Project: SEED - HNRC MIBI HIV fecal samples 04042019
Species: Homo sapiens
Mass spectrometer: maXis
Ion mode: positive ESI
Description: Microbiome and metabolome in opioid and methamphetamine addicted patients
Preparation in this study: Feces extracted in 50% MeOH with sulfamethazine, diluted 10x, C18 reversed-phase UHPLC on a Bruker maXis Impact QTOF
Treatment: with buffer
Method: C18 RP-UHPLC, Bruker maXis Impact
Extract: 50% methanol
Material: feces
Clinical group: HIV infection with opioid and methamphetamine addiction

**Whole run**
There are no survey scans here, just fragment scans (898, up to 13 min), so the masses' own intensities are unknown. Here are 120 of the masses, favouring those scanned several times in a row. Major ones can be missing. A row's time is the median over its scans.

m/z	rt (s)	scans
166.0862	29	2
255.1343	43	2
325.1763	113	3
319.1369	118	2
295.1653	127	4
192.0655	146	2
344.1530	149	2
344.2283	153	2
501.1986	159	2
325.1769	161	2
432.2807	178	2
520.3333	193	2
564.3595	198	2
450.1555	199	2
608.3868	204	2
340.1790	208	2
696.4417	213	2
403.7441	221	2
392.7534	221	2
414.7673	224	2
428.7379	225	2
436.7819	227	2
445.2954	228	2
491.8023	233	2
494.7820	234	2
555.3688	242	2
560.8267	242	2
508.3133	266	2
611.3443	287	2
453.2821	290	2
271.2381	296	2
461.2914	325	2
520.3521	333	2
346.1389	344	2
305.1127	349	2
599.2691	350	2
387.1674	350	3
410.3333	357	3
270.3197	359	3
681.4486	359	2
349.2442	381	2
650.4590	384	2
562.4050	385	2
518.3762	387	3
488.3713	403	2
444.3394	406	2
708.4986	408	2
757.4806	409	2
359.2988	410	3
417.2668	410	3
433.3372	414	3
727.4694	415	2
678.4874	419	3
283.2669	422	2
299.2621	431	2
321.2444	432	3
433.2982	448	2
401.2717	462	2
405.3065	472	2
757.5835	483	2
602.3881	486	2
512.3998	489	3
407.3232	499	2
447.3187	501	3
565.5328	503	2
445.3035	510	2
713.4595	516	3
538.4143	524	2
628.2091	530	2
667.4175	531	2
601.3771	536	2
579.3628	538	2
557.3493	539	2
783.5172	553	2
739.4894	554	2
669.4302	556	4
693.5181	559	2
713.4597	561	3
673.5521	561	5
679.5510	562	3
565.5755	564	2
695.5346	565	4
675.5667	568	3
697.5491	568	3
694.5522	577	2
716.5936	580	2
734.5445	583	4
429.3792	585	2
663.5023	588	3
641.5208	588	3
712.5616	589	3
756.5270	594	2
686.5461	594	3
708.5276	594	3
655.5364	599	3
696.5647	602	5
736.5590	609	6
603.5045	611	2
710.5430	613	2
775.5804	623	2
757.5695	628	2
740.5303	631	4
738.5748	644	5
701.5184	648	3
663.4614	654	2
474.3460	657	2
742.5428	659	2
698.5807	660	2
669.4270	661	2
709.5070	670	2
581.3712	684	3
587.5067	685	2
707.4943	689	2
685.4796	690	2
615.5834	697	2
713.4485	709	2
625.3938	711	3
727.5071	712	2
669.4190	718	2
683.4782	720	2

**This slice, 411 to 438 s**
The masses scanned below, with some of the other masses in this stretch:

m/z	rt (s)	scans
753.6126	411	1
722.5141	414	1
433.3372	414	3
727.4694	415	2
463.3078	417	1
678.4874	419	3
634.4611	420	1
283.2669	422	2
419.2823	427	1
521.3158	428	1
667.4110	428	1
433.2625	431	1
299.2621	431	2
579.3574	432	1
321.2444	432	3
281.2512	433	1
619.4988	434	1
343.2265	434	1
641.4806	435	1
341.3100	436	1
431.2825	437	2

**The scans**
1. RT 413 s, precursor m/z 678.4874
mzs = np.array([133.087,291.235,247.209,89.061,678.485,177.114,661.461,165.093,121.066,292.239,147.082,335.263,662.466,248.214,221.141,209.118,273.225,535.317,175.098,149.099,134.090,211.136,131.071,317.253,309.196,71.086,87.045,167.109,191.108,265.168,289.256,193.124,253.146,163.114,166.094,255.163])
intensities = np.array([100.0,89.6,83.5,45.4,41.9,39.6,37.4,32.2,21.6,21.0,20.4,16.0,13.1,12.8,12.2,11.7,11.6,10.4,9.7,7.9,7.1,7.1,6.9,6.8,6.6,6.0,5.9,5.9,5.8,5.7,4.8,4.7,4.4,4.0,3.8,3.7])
Ion formula probably C35H68NO11+. This scan alone may not settle the call.
Peaks:
m/z 71.086 C5H11+
m/z 87.045 C4H7O2+
m/z 89.061 C4H9O2+
m/z 121.066 C8H9O+
m/z 131.071 C6H11O3+
m/z 133.087 C6H13O3+
m/z 147.082 C10H11O+
m/z 163.114 C11H15O+
m/z 165.093 C10H13O2+
m/z 175.098 C8H15O4+
m/z 177.114 C8H17O4+
m/z 191.108 C12H15O2+
m/z 193.124 C12H17O2+
m/z 209.118 C12H17O3+
m/z 247.209 C17H27O+
m/z 253.146 C14H21O4+
m/z 273.225 C19H29O+
m/z 289.256 C20H33O+
m/z 291.235 C19H31O2+
m/z 535.317 C26H47O11+
m/z 661.461 C35H65O11+
m/z 678.485 C35H68NO11+ (precursor)
Ranked candidates for C35H64O11 [M+NH4]+:
CCCCCCCCCc1ccc(OCCOCCOCCOCCOCCOCCOCCOCCOCCOCCO)cc1 0.17
CCCCCCC(C)(C)c1ccc(OCCOCCOCCOCCOCCOCCOCCOCCOCCOCCO)cc1 0.10
none of these 0.73

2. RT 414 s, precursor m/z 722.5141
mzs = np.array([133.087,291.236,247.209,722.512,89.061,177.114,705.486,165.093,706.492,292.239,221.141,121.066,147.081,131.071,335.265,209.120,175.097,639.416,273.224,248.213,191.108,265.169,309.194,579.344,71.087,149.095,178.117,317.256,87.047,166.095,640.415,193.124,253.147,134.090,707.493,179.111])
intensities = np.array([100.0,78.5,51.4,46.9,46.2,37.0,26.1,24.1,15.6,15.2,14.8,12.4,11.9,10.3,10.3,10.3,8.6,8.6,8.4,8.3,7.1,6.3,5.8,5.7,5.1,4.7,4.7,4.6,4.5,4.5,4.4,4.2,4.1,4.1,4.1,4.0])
Ion formula probably C37H72NO12+. This scan alone may not settle the call.
Peaks:
m/z 71.087 C5H11+
m/z 89.061 C4H9O2+
m/z 121.066 C8H9O+
m/z 131.071 C6H11O3+
m/z 133.087 C6H13O3+
m/z 147.081 C10H11O+
m/z 149.095 C10H13O+
m/z 165.093 C10H13O2+
m/z 175.097 C8H15O4+
m/z 177.114 C8H17O4+
m/z 191.108 C12H15O2+
m/z 193.124 C12H17O2+
m/z 247.209 C17H27O+
m/z 273.224 C19H29O+
m/z 291.236 C19H31O2+
m/z 579.344 C28H51O12+
m/z 705.486 C37H69O12+
m/z 722.512 C37H72NO12+ (precursor)
Ranked candidates for C37H68O12 [M+NH4]+:
CCCCCCCCCc1ccc(OCCOCCOCCOCCOCCOCCOCCOCCOCCOCCOCCO)cc1 0.35
none of these 0.65

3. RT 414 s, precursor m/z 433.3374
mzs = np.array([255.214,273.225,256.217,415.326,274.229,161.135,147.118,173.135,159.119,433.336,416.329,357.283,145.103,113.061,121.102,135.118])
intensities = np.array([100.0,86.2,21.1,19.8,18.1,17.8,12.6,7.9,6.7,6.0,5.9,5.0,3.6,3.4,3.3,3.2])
Ion formula C27H45O4+; adduct and structure open. Much of the strong signal is not assigned to this ion.

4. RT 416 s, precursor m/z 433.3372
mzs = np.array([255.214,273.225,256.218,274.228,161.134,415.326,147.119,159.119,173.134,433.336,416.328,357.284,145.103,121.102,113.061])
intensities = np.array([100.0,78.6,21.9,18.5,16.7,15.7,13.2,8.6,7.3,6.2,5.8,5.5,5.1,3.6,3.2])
[M+H]+ of C27H44O4; a weak lead is Barbourgenin, CC1C2C(CC3C4CCC5CC(O)CCC5(C)C4CCC32C)OC12CCC(CO)CO2 or something close to it.
Peaks:
m/z 145.103 C11H13+
m/z 159.119 C12H15+
m/z 161.134 C12H17+
m/z 173.134 C13H17+
m/z 255.214 C19H27+
m/z 273.225 C19H29O+
m/z 415.326 C27H43O3+
m/z 433.336 C27H45O4+ (precursor)

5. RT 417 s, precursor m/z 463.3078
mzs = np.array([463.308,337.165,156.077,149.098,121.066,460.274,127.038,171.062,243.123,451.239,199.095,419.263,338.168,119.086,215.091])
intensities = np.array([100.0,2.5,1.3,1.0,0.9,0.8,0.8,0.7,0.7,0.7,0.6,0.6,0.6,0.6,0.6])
Ion formula probably C25H44NaO6+. This scan alone may not settle the call.
Peaks:
m/z 119.086 C9H11+
m/z 121.066 C8H9O+
m/z 149.098 C10H13O+
m/z 171.062 C6H12NaO4+
m/z 337.165 C16H26NaO6+
m/z 463.308 C25H44NaO6+ (precursor)

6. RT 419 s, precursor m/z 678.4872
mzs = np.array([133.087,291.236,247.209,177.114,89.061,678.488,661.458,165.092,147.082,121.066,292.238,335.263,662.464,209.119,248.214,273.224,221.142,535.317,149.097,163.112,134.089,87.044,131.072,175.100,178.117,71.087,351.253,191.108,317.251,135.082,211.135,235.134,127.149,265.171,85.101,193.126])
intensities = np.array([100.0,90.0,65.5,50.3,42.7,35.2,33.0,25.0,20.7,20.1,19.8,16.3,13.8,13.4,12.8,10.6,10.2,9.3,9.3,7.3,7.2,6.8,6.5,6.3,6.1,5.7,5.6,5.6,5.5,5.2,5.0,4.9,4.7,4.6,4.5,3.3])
Ion formula probably C35H68NO11+. This scan alone may not settle the call.
Peaks:
m/z 71.087 C5H11+
m/z 85.101 C6H13+
m/z 87.044 C4H7O2+
m/z 89.061 C4H9O2+
m/z 121.066 C8H9O+
m/z 127.149 C9H19+
m/z 131.072 C6H11O3+
m/z 133.087 C6H13O3+
m/z 135.082 C9H11O+
m/z 147.082 C10H11O+
m/z 149.097 C10H13O+
m/z 163.112 C11H15O+
m/z 165.092 C10H13O2+
m/z 177.114 C8H17O4+
m/z 191.108 C12H15O2+
m/z 209.119 C12H17O3+
m/z 211.135 C12H19O3+
m/z 235.134 C14H19O3+
m/z 247.209 C17H27O+
m/z 273.224 C19H29O+
m/z 317.251 C21H33O2+
m/z 351.253 C21H35O4+
m/z 535.317 C26H47O11+
m/z 661.458 C35H65O11+
Ranked candidates for C35H64O11 [M+NH4]+:
CCCCCCCCCc1ccc(OCCOCCOCCOCCOCCOCCOCCOCCOCCOCCO)cc1 0.17
CCCCCCC(C)(C)c1ccc(OCCOCCOCCOCCOCCOCCOCCOCCOCCOCCO)cc1 0.10
none of these 0.73

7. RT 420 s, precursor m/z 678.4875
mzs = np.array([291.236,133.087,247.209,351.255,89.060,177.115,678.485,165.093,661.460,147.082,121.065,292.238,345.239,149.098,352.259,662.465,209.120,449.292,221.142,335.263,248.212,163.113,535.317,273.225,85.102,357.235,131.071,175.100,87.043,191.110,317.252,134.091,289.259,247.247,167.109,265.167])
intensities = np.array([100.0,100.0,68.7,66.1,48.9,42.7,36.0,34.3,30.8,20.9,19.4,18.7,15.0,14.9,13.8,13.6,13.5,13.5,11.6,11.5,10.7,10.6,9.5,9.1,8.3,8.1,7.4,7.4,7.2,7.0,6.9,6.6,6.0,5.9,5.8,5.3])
Ion formula probably C35H68NO11+. This scan alone may not settle the call.
Peaks:
m/z 85.102 C6H13+
m/z 87.043 C4H7O2+
m/z 89.060 C4H9O2+
m/z 121.065 C8H9O+
m/z 131.071 C6H11O3+
m/z 133.087 C6H13O3+
m/z 147.082 C10H11O+
m/z 149.098 C10H13O+
m/z 163.113 C11H15O+
m/z 165.093 C10H13O2+
m/z 247.209 C17H27O+
m/z 273.225 C19H29O+
m/z 291.236 C19H31O2+
m/z 345.239 C22H33O3+
m/z 351.255 C21H35O4+
m/z 535.317 C26H47O11+
m/z 661.460 C35H65O11+
m/z 678.485 C35H68NO11+ (precursor)

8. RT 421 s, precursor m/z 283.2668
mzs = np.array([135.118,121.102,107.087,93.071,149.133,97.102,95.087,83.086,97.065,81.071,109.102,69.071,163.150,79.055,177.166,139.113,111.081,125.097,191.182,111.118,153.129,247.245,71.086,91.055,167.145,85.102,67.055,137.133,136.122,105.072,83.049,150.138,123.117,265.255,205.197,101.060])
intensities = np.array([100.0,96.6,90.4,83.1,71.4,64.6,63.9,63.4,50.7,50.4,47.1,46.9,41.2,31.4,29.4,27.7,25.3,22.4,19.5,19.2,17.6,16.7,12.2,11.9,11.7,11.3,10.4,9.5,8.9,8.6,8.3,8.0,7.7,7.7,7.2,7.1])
Ion C18H35O2+, likely [M+H]+ of C18H34O2; structure open.
Peaks:
m/z 67.055 C5H7+
m/z 69.071 C5H9+
m/z 71.086 C5H11+
m/z 79.055 C6H7+
m/z 81.071 C6H9+
m/z 83.049 C5H7O+
m/z 83.086 C6H11+
m/z 85.102 C6H13+
m/z 91.055 C7H7+
m/z 93.071 C7H9+
m/z 95.087 C7H11+
m/z 97.065 C6H9O+
m/z 97.102 C7H13+
m/z 101.060 C5H9O2+
m/z 105.072 C8H9+
m/z 107.087 C8H11+
m/z 109.102 C8H13+
m/z 111.081 C7H11O+
m/z 111.118 C8H15+
m/z 121.102 C9H13+
m/z 123.117 C9H15+
m/z 125.097 C8H13O+
m/z 135.118 C10H15+
m/z 137.133 C10H17+
m/z 139.113 C9H15O+
m/z 149.133 C11H17+
m/z 153.129 C10H17O+
m/z 205.197 C15H25+
m/z 265.255 C18H33O+

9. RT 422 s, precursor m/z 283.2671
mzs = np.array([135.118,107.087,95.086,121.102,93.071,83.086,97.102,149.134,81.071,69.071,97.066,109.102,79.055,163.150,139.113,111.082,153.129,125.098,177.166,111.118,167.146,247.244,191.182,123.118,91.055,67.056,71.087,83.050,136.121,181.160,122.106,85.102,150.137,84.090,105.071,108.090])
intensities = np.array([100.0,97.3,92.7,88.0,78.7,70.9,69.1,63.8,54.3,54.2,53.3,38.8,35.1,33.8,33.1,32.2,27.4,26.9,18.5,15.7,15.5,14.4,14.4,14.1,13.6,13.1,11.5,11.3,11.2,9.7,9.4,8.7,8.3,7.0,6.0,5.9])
Ion C18H35O2+, likely [M+H]+ of C18H34O2; structure open.
Peaks:
m/z 67.056 C5H7+
m/z 69.071 C5H9+
m/z 71.087 C5H11+
m/z 79.055 C6H7+
m/z 81.071 C6H9+
m/z 83.050 C5H7O+
m/z 83.086 C6H11+
m/z 85.102 C6H13+
m/z 91.055 C7H7+
m/z 93.071 C7H9+
m/z 95.086 C7H11+
m/z 97.066 C6H9O+
m/z 97.102 C7H13+
m/z 105.071 C8H9+
m/z 107.087 C8H11+
m/z 109.102 C8H13+
m/z 111.082 C7H11O+
m/z 111.118 C8H15+
m/z 121.102 C9H13+
m/z 123.118 C9H15+
m/z 125.098 C8H13O+
m/z 135.118 C10H15+
m/z 139.113 C9H15O+
m/z 149.134 C11H17+
m/z 153.129 C10H17O+
m/z 181.160 C12H21O+
m/z 247.244 C18H31+

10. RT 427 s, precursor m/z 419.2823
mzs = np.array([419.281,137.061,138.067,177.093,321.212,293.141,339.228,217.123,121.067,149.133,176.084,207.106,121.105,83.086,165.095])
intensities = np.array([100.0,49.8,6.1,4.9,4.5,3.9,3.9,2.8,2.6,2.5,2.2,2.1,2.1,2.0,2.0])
Ion formula probably C23H40NaO5+. This scan alone may not settle the call.
Peaks:
m/z 83.086 C6H11+
m/z 121.067 C8H9O+
m/z 137.061 C8H9O2+
m/z 149.133 C11H17+
m/z 217.123 C14H17O2+
m/z 419.281 C23H40NaO5+ (precursor)

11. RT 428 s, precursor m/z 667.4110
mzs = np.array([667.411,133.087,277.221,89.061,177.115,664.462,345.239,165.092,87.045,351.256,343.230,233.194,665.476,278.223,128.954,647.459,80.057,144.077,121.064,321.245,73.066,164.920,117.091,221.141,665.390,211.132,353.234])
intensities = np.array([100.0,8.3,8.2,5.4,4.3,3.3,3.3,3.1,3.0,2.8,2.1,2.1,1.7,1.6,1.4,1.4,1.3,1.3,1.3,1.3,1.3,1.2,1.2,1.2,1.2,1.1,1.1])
Ion C34H60NaO11+, likely [M+Na]+ of C34H60O11; structure open. This ion alone may not settle the call.
Peaks:
m/z 73.066 C4H9O+
m/z 87.045 C4H7O2+
m/z 89.061 C4H9O2+
m/z 117.091 C6H13O2+
m/z 133.087 C6H13O3+
m/z 165.092 C10H13O2+
m/z 221.141 C10H21O5+
m/z 321.245 C20H33O3+
m/z 343.230 C22H31O3+
m/z 345.239 C20H34NaO3+
m/z 351.256 C21H35O4+
m/z 667.411 C34H60NaO11+ (precursor)

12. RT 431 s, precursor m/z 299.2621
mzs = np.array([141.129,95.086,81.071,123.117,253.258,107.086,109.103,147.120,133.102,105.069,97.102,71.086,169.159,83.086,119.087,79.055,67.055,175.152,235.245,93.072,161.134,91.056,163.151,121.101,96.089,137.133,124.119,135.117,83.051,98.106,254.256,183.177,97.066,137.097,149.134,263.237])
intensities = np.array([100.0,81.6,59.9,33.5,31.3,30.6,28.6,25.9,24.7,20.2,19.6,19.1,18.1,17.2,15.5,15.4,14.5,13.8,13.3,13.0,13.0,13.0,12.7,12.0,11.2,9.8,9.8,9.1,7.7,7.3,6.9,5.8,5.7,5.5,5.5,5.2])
[M+H]+ of C18H34O3; best candidate, uncertain: 10-Oxooctadecanoic acid, CCCCCCCCC(=O)CCCCCCCCC(=O)O. Class: Fatty Acyls.
Peaks:
m/z 67.055 C5H7+
m/z 71.086 C5H11+
m/z 79.055 C6H7+
m/z 81.071 C6H9+
m/z 83.086 C6H11+
m/z 95.086 C7H11+
m/z 97.066 C6H9O+
m/z 97.102 C7H13+
m/z 105.069 C8H9+
m/z 107.086 C8H11+
m/z 109.103 C8H13+
m/z 119.087 C9H11+
m/z 121.101 C9H13+
m/z 123.117 C9H15+
m/z 133.102 C10H13+
m/z 135.117 C10H15+
m/z 137.097 C9H13O+
m/z 137.133 C10H17+
m/z 141.129 C9H17O+
m/z 149.134 C11H17+
m/z 161.134 C12H17+
m/z 169.159 C11H21O+
m/z 235.245 C17H31+
m/z 263.237 C18H31O+
Ranked candidates for C18H34O3 [M+H]+:
10-Oxooctadecanoic acid, CCCCCCCCC(=O)CCCCCCCCC(=O)O 0.65
none of these 0.35

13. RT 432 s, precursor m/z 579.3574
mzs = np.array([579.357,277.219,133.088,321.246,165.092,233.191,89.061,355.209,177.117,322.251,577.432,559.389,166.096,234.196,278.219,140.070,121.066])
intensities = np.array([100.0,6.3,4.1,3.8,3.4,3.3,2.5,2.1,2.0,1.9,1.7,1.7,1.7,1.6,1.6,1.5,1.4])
Ion C30H52NaO9+, likely [M+Na]+ of C30H52O9; structure open. This ion alone may not settle the call.
Peaks:
m/z 89.061 C4H9O2+
m/z 121.066 C8H9O+
m/z 165.092 C10H13O2+
m/z 233.191 C16H25O+
m/z 277.219 C18H29O2+
m/z 321.246 C20H33O3+
m/z 579.357 C30H52NaO9+ (precursor)

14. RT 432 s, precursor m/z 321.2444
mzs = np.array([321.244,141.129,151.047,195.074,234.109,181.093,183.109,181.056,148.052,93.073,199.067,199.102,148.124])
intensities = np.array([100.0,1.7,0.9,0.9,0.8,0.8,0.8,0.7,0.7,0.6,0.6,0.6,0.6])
Appears at about the same time as scan 12, and the two masses fit one molecule, C18H34O3, as [M+H]+ there and [M+Na]+ here. From this scan alone: Ion formula probably C20H33O3+. This scan alone may not settle the call.

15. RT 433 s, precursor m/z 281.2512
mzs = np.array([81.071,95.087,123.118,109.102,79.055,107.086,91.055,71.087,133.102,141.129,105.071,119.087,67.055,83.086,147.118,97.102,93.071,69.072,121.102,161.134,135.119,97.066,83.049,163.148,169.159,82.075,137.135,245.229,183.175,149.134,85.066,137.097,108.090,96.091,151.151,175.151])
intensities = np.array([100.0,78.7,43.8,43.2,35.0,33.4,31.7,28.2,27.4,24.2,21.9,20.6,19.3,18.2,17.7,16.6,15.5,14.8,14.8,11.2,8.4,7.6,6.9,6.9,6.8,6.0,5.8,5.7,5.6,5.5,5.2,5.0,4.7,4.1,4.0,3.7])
Appears at about the same time as scan 12, and the two masses fit one molecule, C18H34O3, as [M+H]+ there and [M+H-H2O]+ here. That would make the ion C18H33O2+.
Peaks:
m/z 67.055 C5H7+
m/z 69.072 C5H9+
m/z 71.087 C5H11+
m/z 79.055 C6H7+
m/z 81.071 C6H9+
m/z 83.049 C5H7O+
m/z 83.086 C6H11+
m/z 85.066 C5H9O+
m/z 91.055 C7H7+
m/z 93.071 C7H9+
m/z 95.087 C7H11+
m/z 97.066 C6H9O+
m/z 97.102 C7H13+
m/z 105.071 C8H9+
m/z 107.086 C8H11+
m/z 109.102 C8H13+
m/z 119.087 C9H11+
m/z 121.102 C9H13+
m/z 123.118 C9H15+
m/z 133.102 C10H13+
m/z 135.119 C10H15+
m/z 137.097 C9H13O+
m/z 141.129 C9H17O+
m/z 147.118 C11H15+
m/z 149.134 C11H17+
m/z 163.148 C12H19+
m/z 169.159 C11H21O+
m/z 183.175 C12H23O+
m/z 245.229 C18H29+

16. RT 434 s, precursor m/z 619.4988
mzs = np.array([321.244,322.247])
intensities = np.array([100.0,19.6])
Comes out with scan 12, and the two masses fit one molecule, C18H34O3, as [M+H]+ there and [2M+Na]+ here. That would make the ion C36H68NaO6+.

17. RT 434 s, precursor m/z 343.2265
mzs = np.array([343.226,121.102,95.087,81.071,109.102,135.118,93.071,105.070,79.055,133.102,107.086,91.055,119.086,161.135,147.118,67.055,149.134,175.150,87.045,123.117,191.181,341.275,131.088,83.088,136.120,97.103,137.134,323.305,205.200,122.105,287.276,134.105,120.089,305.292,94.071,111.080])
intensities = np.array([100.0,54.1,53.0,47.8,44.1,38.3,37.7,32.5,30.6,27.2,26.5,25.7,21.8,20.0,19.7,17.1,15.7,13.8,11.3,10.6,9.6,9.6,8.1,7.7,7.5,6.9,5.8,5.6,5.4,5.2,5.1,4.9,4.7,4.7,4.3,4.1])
Elutes with scan 12, and together they fit one molecule, C18H34O3, as [M+H]+ there and [M+2Na-H]+ here. Without that clue: Ion formula C20H32NaO3+; adduct and structure open.
Peaks:
m/z 67.055 C5H7+
m/z 79.055 C6H7+
m/z 81.071 C6H9+
m/z 87.045 C4H7O2+
m/z 91.055 C7H7+
m/z 93.071 C7H9+
m/z 95.087 C7H11+
m/z 97.103 C7H13+
m/z 105.070 C8H9+
m/z 107.086 C8H11+
m/z 109.102 C8H13+
m/z 119.086 C9H11+
m/z 121.102 C9H13+
m/z 123.117 C9H15+
m/z 133.102 C10H13+
m/z 135.118 C10H15+
m/z 137.134 C10H17+
m/z 147.118 C11H15+
m/z 149.134 C11H17+
m/z 161.135 C12H17+
m/z 175.150 C13H19+
m/z 191.181 C14H23+
m/z 343.226 C20H32NaO3+ (precursor)

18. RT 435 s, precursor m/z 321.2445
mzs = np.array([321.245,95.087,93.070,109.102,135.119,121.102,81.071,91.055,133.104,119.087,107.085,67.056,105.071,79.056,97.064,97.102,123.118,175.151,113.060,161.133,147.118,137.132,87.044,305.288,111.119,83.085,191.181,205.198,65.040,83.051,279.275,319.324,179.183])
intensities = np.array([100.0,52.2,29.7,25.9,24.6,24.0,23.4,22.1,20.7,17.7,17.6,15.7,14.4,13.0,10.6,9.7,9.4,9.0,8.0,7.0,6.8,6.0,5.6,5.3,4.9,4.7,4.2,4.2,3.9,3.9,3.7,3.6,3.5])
Elutes with scan 12, and together they fit one molecule, C18H34O3, as [M+H]+ there and [M+Na]+ here. Going by this scan only: Ion formula probably C20H33O3+.
Peaks:
m/z 65.040 C5H5+
m/z 79.056 C6H7+
m/z 81.071 C6H9+
m/z 83.051 C5H7O+
m/z 83.085 C6H11+
m/z 87.044 C4H7O2+
m/z 91.055 C7H7+
m/z 93.070 C7H9+
m/z 95.087 C7H11+
m/z 97.064 C6H9O+
m/z 97.102 C7H13+
m/z 105.071 C8H9+
m/z 107.085 C8H11+
m/z 109.102 C8H13+
m/z 113.060 C6H9O2+
m/z 119.087 C9H11+
m/z 121.102 C9H13+
m/z 123.118 C9H15+
m/z 137.132 C10H17+
m/z 147.118 C11H15+
m/z 161.133 C12H17+
m/z 191.181 C14H23+
m/z 321.245 C20H33O3+ (precursor)

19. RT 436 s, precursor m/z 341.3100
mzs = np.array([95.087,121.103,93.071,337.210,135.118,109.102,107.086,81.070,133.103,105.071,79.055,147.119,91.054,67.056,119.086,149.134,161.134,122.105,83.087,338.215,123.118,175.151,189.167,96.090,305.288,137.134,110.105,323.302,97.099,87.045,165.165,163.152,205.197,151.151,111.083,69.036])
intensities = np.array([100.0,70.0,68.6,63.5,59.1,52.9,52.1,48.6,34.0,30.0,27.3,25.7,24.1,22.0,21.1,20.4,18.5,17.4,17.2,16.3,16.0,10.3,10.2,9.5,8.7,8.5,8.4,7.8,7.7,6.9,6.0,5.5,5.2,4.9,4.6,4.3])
Ion C21H41O3+, likely [M+H]+ of C21H40O3; structure open.
Peaks:
m/z 67.056 C5H7+
m/z 79.055 C6H7+
m/z 81.070 C6H9+
m/z 83.087 C6H11+
m/z 87.045 C4H7O2+
m/z 91.054 C7H7+
m/z 93.071 C7H9+
m/z 95.087 C7H11+
m/z 105.071 C8H9+
m/z 107.086 C8H11+
m/z 109.102 C8H13+
m/z 119.086 C9H11+
m/z 121.103 C9H13+
m/z 123.118 C9H15+
m/z 133.103 C10H13+
m/z 135.118 C10H15+
m/z 137.134 C10H17+
m/z 149.134 C11H17+
m/z 161.134 C12H17+
m/z 165.165 C12H21+
m/z 305.288 C21H37O+

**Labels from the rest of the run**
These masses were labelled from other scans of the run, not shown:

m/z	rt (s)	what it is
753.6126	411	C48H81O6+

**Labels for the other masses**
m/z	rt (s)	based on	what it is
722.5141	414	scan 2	tentatively C37H72NO12+
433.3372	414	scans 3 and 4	tentatively Barbourgenin or an isomer, C27H44O4 [M+H]+
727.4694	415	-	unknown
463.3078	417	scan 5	tentatively C25H44NaO6+
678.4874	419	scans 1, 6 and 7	tentatively C35H68NO11+
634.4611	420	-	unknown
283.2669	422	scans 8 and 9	probably C18H34O2 [M+H]+
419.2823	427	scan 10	tentatively C23H40NaO5+
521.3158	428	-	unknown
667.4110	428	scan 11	probably C34H60O11 [M+Na]+
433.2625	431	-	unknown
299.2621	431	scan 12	tentatively 10-Oxooctadecanoic acid, C18H34O3 [M+H]+
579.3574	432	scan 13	probably C30H52O9 [M+Na]+
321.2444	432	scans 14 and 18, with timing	tentatively C20H33O3+, though it may just be [M+Na]+ of the molecule that gives 299.2621 (tentatively 10-Oxooctadecanoic acid)
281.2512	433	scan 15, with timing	probably [M+H-H2O]+ of the molecule that gives 299.2621 (tentatively 10-Oxooctadecanoic acid)
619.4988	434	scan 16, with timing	probably [2M+Na]+ of the molecule that gives 299.2621 (tentatively 10-Oxooctadecanoic acid)
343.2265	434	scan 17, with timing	C20H32NaO3+, though it may just be [M+2Na-H]+ of the molecule that gives 299.2621 (tentatively 10-Oxooctadecanoic acid)
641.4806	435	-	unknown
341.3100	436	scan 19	probably C21H40O3 [M+H]+
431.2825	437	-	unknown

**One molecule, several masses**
- At 431 s, 3 masses probably come from one molecule, tentatively 10-Oxooctadecanoic acid (C18H34O3): 299.2621 [M+H]+, 281.2512 [M+H-H2O]+ and 619.4988 [2M+Na]+.